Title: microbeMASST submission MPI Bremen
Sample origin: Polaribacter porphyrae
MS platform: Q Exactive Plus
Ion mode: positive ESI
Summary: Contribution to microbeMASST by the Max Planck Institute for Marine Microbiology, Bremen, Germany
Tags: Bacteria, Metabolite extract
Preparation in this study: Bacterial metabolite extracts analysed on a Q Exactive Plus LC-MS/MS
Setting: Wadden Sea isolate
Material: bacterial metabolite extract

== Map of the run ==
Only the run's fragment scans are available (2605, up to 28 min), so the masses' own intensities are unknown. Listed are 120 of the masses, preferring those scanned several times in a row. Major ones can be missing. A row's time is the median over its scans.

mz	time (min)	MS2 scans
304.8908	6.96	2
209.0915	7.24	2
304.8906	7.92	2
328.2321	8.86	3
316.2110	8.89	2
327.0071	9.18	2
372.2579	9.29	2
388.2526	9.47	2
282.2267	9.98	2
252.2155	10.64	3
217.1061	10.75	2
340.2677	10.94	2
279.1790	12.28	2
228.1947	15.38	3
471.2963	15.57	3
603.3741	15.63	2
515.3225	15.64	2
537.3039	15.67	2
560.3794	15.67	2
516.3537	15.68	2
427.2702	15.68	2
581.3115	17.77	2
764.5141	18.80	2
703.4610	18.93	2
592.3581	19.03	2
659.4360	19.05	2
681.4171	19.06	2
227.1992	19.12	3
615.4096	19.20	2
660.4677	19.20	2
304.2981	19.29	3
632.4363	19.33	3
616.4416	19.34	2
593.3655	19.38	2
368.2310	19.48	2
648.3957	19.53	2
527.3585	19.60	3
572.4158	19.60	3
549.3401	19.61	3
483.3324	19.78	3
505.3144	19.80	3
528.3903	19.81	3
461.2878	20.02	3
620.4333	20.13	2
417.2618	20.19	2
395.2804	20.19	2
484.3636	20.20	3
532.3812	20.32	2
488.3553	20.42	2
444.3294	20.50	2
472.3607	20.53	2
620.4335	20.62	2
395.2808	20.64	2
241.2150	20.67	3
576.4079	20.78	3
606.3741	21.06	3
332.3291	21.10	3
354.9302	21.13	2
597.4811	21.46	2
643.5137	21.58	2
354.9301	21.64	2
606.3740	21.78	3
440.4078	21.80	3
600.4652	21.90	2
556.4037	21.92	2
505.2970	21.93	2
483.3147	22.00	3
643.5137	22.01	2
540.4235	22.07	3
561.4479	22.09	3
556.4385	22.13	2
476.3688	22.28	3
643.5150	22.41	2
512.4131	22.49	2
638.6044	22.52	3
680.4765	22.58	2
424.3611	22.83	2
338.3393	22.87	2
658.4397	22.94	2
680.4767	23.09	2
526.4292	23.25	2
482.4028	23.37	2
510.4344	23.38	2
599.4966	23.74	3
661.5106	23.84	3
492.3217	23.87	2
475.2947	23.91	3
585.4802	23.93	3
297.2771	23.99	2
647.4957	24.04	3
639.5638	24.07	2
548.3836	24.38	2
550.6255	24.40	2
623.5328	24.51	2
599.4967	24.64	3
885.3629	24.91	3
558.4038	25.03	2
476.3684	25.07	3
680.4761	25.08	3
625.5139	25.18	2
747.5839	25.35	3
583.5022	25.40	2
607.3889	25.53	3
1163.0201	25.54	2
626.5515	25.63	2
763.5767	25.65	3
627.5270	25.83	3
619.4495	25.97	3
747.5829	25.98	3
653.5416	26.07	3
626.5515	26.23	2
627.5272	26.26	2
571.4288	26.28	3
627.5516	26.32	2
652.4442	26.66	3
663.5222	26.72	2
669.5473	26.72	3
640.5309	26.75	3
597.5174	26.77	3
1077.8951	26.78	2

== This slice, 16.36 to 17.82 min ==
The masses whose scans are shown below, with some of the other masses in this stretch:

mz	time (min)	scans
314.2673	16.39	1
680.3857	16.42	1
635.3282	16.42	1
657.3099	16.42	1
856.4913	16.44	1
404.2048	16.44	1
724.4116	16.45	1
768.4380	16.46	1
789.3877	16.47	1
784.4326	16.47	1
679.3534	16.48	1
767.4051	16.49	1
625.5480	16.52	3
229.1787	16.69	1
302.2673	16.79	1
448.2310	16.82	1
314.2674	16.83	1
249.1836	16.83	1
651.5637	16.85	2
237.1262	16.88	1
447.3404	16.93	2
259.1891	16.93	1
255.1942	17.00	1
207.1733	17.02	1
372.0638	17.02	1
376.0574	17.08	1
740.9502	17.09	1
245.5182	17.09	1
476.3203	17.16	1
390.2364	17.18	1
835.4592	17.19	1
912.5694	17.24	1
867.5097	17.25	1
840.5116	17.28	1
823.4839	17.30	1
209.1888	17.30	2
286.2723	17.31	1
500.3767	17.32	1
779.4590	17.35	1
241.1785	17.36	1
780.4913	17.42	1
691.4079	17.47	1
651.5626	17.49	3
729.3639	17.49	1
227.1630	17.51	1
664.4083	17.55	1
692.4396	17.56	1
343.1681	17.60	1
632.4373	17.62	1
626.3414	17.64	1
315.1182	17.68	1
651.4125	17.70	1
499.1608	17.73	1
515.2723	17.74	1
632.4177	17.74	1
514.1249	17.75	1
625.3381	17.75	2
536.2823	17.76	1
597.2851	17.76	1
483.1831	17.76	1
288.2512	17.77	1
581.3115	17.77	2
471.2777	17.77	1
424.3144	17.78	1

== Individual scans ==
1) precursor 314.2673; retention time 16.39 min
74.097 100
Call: Composition C18H36NO3+; not identified further.

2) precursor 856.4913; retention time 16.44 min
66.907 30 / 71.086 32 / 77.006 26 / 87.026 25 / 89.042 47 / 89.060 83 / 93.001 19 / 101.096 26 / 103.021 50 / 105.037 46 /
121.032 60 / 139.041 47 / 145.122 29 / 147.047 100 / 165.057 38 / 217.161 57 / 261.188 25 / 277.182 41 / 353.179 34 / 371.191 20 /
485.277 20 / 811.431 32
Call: Low-mass fragments fit 145.122 C8H17O2+, 101.096 C6H13O+, 89.060 C4H9O2+, 71.086 C5H11+. Commonly read as 89.060 (polyethylene glycol unit), though other structures fit. No formula scored well. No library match.

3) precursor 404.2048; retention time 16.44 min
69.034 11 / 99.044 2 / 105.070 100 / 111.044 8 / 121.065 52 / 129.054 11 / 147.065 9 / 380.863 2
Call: Composition C22H30NO6+; not identified further.

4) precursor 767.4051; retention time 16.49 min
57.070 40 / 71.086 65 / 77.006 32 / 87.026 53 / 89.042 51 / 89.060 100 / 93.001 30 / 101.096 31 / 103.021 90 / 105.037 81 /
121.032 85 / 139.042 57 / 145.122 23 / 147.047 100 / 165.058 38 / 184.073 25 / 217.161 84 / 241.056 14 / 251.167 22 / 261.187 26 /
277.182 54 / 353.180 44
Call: Low-mass fragments fit 145.122 C8H17O2+, 101.096 C6H13O+, 89.060 C4H9O2+, 57.070 C4H9+. Commonly read as 89.060 (polyethylene glycol unit), though other structures fit. No formula scored well. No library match.

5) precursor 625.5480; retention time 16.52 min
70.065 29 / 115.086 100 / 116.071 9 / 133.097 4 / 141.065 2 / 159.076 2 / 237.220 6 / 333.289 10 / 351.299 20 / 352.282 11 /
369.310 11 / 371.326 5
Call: Tentatively CCCCCCCCCCCCCCCC(=O)OC(CCCCCCCCCCCCC)CC(=O)NC(CCCN)C(=O)O or a related isomer (C37H72N2O5, [M+H]+).
Ranked candidates for C37H72N2O5 [M+H]+: CCCCCCCCCCCCCCCC(=O)OC(CCCCCCCCCCCCC)CC(=O)NC(CCCN)C(=O)O, p=0.42 | CCCCCCCCCCCCCCCC(=O)OC(CCCCCCCC)CCCCCCC(=O)NC(CCCN)C(=O)O, p=0.04 | something else, p=0.54

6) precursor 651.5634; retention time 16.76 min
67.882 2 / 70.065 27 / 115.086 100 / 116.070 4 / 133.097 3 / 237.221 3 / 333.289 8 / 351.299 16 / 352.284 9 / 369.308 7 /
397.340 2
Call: Tentatively CCCCCCCCC=CCCCCCCCCCCCC(=O)OC(CCCCC)CCCCCC(=O)NC(CCCN)C(=O)O or a related isomer (C39H74N2O5, [M+H]+).

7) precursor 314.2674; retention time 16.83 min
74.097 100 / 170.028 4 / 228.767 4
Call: Composition C18H36NO3+; not identified further.

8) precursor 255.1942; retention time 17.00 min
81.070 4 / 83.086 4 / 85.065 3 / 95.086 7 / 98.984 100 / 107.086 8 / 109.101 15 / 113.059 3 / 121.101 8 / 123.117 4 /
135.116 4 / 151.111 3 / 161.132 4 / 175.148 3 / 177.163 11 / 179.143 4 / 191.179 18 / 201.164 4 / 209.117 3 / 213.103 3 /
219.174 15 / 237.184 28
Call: Losses from the precursor: H2O to 237.184, 2 H2O to 219.174, CH2O2 + H2O to 191.179. Likely formula C15H26O3 ([M+H]+, ion C15H27O3+). Much of the strong signal is not assigned to this ion.

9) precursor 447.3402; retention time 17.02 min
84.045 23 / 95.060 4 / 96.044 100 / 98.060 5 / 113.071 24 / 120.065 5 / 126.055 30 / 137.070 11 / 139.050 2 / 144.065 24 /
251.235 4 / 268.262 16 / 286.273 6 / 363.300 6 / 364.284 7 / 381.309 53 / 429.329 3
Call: Tentative composition C23H47N2O6+.

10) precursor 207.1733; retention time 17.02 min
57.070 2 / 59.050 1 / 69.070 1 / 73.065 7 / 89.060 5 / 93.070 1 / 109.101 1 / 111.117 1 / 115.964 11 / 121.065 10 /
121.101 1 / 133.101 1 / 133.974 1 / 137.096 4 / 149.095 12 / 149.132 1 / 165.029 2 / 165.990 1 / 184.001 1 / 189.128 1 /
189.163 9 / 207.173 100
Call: Likely formula C14H22O ([M+H]+, ion C14H23O+).
Ranked candidates for C14H22O [M+H]+: 2,6-Di-tert-butylphenol, CC(C)(C)c1cccc(C(C)(C)C)c1O, p=0.15 | Cashmeran, CC1C(C)(C)C2=C(C(=O)CCC2)C1(C)C, p=0.04 | something else, p=0.81

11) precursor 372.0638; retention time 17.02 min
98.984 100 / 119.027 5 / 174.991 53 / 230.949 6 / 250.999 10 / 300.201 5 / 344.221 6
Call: No formula scored well. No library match.

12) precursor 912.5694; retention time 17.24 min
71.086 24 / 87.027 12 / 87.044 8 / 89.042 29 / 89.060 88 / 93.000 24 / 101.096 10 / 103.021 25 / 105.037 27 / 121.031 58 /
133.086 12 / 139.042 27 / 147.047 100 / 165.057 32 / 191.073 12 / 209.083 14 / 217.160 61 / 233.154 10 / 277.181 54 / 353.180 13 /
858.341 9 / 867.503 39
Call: Low-mass fragments fit 133.086 C6H13O3+, 101.096 C6H13O+, 89.060 C4H9O2+, 87.044 C4H7O2+, 71.086 C5H11+. Commonly read as 89.060 (polyethylene glycol unit), though other structures fit. No formula scored well. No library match.

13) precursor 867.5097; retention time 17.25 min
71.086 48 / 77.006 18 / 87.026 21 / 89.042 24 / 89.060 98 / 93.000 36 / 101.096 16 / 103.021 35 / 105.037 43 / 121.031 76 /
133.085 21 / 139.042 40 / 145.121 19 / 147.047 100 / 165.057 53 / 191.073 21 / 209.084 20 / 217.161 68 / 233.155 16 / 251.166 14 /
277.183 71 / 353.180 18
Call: Low-mass fragments fit 133.085 C6H13O3+, 101.096 C6H13O+, 89.060 C4H9O2+, 71.086 C5H11+. Commonly read as 133.085 (polyethylene glycol unit), 89.060 (polyethylene glycol unit), though other structures fit. No formula scored well. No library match.

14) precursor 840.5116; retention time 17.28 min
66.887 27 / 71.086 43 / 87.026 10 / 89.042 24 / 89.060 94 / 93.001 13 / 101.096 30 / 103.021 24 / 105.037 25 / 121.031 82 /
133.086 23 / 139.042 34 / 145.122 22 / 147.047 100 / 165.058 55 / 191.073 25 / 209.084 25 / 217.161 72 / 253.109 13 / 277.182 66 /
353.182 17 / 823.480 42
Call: Low-mass fragments fit 145.122 C8H17O2+, 133.086 C6H13O3+, 101.096 C6H13O+, 89.060 C4H9O2+, 71.086 C5H11+. Commonly read as 133.086 (polyethylene glycol unit), 89.060 (polyethylene glycol unit), though other structures fit. No formula scored well. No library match.

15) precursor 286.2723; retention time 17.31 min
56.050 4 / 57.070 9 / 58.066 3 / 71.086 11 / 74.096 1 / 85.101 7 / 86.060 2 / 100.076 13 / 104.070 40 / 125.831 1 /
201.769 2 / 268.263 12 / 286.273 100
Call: Likely formula C17H35NO2 ([M+H]+, ion C17H36NO2+).
Ranked candidates for C17H35NO2 [M+H]+: 4-oxido-4-tridecylmorpholin-4-ium, CCCCCCCCCCCCC[N+]1([O-])CCOCC1, p=0.10 | something else, p=0.90

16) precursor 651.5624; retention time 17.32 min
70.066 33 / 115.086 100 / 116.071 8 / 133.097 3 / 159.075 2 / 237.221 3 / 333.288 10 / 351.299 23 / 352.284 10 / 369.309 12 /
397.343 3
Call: Likely formula C39H74N2O5 ([M+H]+, ion C39H75N2O5+).
Ranked candidates for C39H74N2O5 [M+H]+: CCCCCCCCC=CCCCCCCCC(=O)OC(CCCCCCCCCCCCC)CC(=O)NC(CCCN)C(=O)O (in silico), p=0.09 | CCCCCCCCC=CCCCCCCCC(=O)OC(CCCCCCCC)CCCCCCC(=O)NC(CCCN)C(=O)O, p=0.07 | something else, p=0.84

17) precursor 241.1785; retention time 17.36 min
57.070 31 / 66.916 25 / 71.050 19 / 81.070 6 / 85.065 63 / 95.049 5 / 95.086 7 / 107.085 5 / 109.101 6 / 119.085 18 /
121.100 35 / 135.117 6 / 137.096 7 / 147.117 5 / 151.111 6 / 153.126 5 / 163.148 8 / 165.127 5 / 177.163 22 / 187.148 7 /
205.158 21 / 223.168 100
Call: Composition C14H25O3+; not identified further.

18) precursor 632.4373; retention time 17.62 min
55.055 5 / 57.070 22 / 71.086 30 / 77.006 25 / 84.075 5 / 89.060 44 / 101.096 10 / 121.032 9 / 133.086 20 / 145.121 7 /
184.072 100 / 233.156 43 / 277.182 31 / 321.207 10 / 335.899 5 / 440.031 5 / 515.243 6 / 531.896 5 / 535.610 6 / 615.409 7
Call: Low-mass fragments fit 133.086 C6H13O3+, 101.096 C6H13O+, 89.060 C4H9O2+, 71.086 C5H11+. Commonly read as 133.086 (polyethylene glycol unit), 89.060 (polyethylene glycol unit), though other structures fit. No formula scored well. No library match.

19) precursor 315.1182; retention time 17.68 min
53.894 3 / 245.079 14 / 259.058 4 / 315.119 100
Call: Tentative composition C16H20NaO5+.

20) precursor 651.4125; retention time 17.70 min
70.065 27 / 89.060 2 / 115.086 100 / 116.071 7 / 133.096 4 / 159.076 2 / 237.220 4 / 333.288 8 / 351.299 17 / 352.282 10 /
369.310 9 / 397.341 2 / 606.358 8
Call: Low-mass fragments fit 116.071 C5H10NO2+, 115.086 C5H11N2O+, 70.065 C4H8N+. Commonly read as 70.065 (proline immonium), though other structures fit. No formula scored well. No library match.

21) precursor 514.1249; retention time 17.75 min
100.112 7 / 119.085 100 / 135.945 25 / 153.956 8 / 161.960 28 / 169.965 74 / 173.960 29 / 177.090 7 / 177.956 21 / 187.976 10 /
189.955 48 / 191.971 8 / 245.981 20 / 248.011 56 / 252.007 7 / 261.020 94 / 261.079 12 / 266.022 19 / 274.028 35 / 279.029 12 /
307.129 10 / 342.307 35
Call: Low-mass fragments fit 119.085 C9H11+, 100.112 C6H14N+. Candidate ion formulas, none certain: C24H24N3O8S+ 0.27. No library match.

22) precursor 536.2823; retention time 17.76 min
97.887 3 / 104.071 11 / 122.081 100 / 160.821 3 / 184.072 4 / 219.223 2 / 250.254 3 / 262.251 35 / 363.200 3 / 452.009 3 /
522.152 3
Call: Low-mass fragments fit 122.081 C4H12NO3+, 104.071 C4H10NO2+. No formula scored well. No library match.

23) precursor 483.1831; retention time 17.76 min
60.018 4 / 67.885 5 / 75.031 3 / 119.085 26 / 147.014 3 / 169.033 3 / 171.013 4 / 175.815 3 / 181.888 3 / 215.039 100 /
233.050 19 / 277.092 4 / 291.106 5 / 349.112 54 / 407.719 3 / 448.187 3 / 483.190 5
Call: Best formula C23H30O11 as [M+H]+; not identified further.

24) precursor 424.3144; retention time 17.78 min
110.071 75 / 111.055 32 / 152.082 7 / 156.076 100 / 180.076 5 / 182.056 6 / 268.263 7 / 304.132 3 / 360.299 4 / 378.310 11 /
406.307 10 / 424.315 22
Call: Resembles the [M+H]+ spectrum of 3-hydroxytetradecanoyl histidine (CCCCCCCCCCCC(O)CC(=O)NC(Cc1c[nH]cn1)C(=O)O, m/z 382.2700); the precursor differs by +C3H6. 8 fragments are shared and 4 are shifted. That gives C23H41N3O4 ([M+H]+). Suggests C3H6 more (longer chain).

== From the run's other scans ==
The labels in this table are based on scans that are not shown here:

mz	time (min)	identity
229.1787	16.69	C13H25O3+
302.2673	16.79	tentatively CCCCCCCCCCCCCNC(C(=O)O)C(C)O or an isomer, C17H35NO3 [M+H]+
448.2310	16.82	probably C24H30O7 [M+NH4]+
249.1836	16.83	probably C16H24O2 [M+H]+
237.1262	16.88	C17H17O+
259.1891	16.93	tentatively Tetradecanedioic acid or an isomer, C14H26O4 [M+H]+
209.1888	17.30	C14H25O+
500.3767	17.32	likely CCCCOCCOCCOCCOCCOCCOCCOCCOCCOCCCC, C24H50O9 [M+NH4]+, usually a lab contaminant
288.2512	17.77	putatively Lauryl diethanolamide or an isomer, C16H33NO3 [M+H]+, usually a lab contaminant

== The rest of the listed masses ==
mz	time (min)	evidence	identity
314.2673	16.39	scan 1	C18H36NO3+
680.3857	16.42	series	likely an ethoxylated polymer, in a series 44.026 Da apart in neutral mass
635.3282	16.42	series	likely an ethoxylated polymer, in a series 44.026 Da apart in neutral mass
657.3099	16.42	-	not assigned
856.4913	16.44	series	likely an ethoxylated polymer, in a series 44.026 Da apart in neutral mass
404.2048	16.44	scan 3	C22H30NO6+
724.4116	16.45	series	likely an ethoxylated polymer, in a series 44.026 Da apart in neutral mass
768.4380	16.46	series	likely an ethoxylated polymer, in a series 44.026 Da apart in neutral mass
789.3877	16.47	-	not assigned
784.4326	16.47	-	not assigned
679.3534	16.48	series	likely an ethoxylated polymer, in a series 44.026 Da apart in neutral mass
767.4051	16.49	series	likely an ethoxylated polymer, in a series 44.026 Da apart in neutral mass
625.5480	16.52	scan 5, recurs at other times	tentatively CCCCCCCCCCCCCCCC(=O)OC(CCCCCCCCCCCCC)CC(=O)NC(CCCN)C(=O)O or an isomer, C37H72N2O5 [M+H]+ (perhaps background, or a peak's tail)
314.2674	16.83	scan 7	C18H36NO3+
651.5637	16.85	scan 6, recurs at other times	tentatively CCCCCCCCC=CCCCCCCCCCCCC(=O)OC(CCCCC)CCCCCC(=O)NC(CCCN)C(=O)O or an isomer, C39H74N2O5 [M+H]+ (perhaps background, or a peak's tail)
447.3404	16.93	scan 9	tentatively C23H47N2O6+
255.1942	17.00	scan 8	probably C15H26O3 [M+H]+ (the spectrum may be mixed)
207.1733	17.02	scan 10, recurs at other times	probably C14H22O [M+H]+ (perhaps background, or a peak's tail)
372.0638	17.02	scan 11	not assigned
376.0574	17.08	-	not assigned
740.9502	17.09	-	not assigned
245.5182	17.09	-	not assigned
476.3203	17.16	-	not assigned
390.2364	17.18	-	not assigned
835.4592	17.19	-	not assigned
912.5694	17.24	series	likely an ethoxylated polymer, in a series 44.026 Da apart in neutral mass
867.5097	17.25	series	likely an ethoxylated polymer, in a series 44.026 Da apart in neutral mass
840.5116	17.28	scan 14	not assigned
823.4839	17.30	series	likely an ethoxylated polymer, in a series 44.026 Da apart in neutral mass
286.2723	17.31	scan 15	probably C17H35NO2 [M+H]+
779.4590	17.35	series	likely an ethoxylated polymer, in a series 44.026 Da apart in neutral mass
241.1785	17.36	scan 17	C14H25O3+
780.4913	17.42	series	likely an ethoxylated polymer, in a series 44.026 Da apart in neutral mass
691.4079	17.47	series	likely an ethoxylated polymer, in a series 44.026 Da apart in neutral mass
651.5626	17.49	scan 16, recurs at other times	probably C39H74N2O5 [M+H]+ (perhaps background, or a peak's tail)
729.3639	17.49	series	likely an ethoxylated polymer, in a series 44.026 Da apart in neutral mass
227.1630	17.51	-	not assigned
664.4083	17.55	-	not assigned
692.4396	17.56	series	likely an ethoxylated polymer, in a series 44.026 Da apart in neutral mass
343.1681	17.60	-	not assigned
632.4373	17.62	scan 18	not assigned
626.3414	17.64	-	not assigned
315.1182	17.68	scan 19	tentatively C16H20NaO5+
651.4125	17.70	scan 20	not assigned
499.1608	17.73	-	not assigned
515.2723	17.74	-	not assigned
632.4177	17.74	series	likely an ethoxylated polymer, in a series 44.026 Da apart in neutral mass
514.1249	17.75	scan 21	not assigned
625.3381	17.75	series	likely an ethoxylated polymer, in a series 44.026 Da apart in neutral mass
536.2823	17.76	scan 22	not assigned
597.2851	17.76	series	likely an ethoxylated polymer, in a series 44.026 Da apart in neutral mass
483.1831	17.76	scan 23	probably C23H30O11 [M+H]+
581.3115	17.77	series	likely an ethoxylated polymer, in a series 44.026 Da apart in neutral mass
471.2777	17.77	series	likely an ethoxylated polymer, in a series 44.026 Da apart in neutral mass
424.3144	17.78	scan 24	probably C23H41N3O4 [M+H]+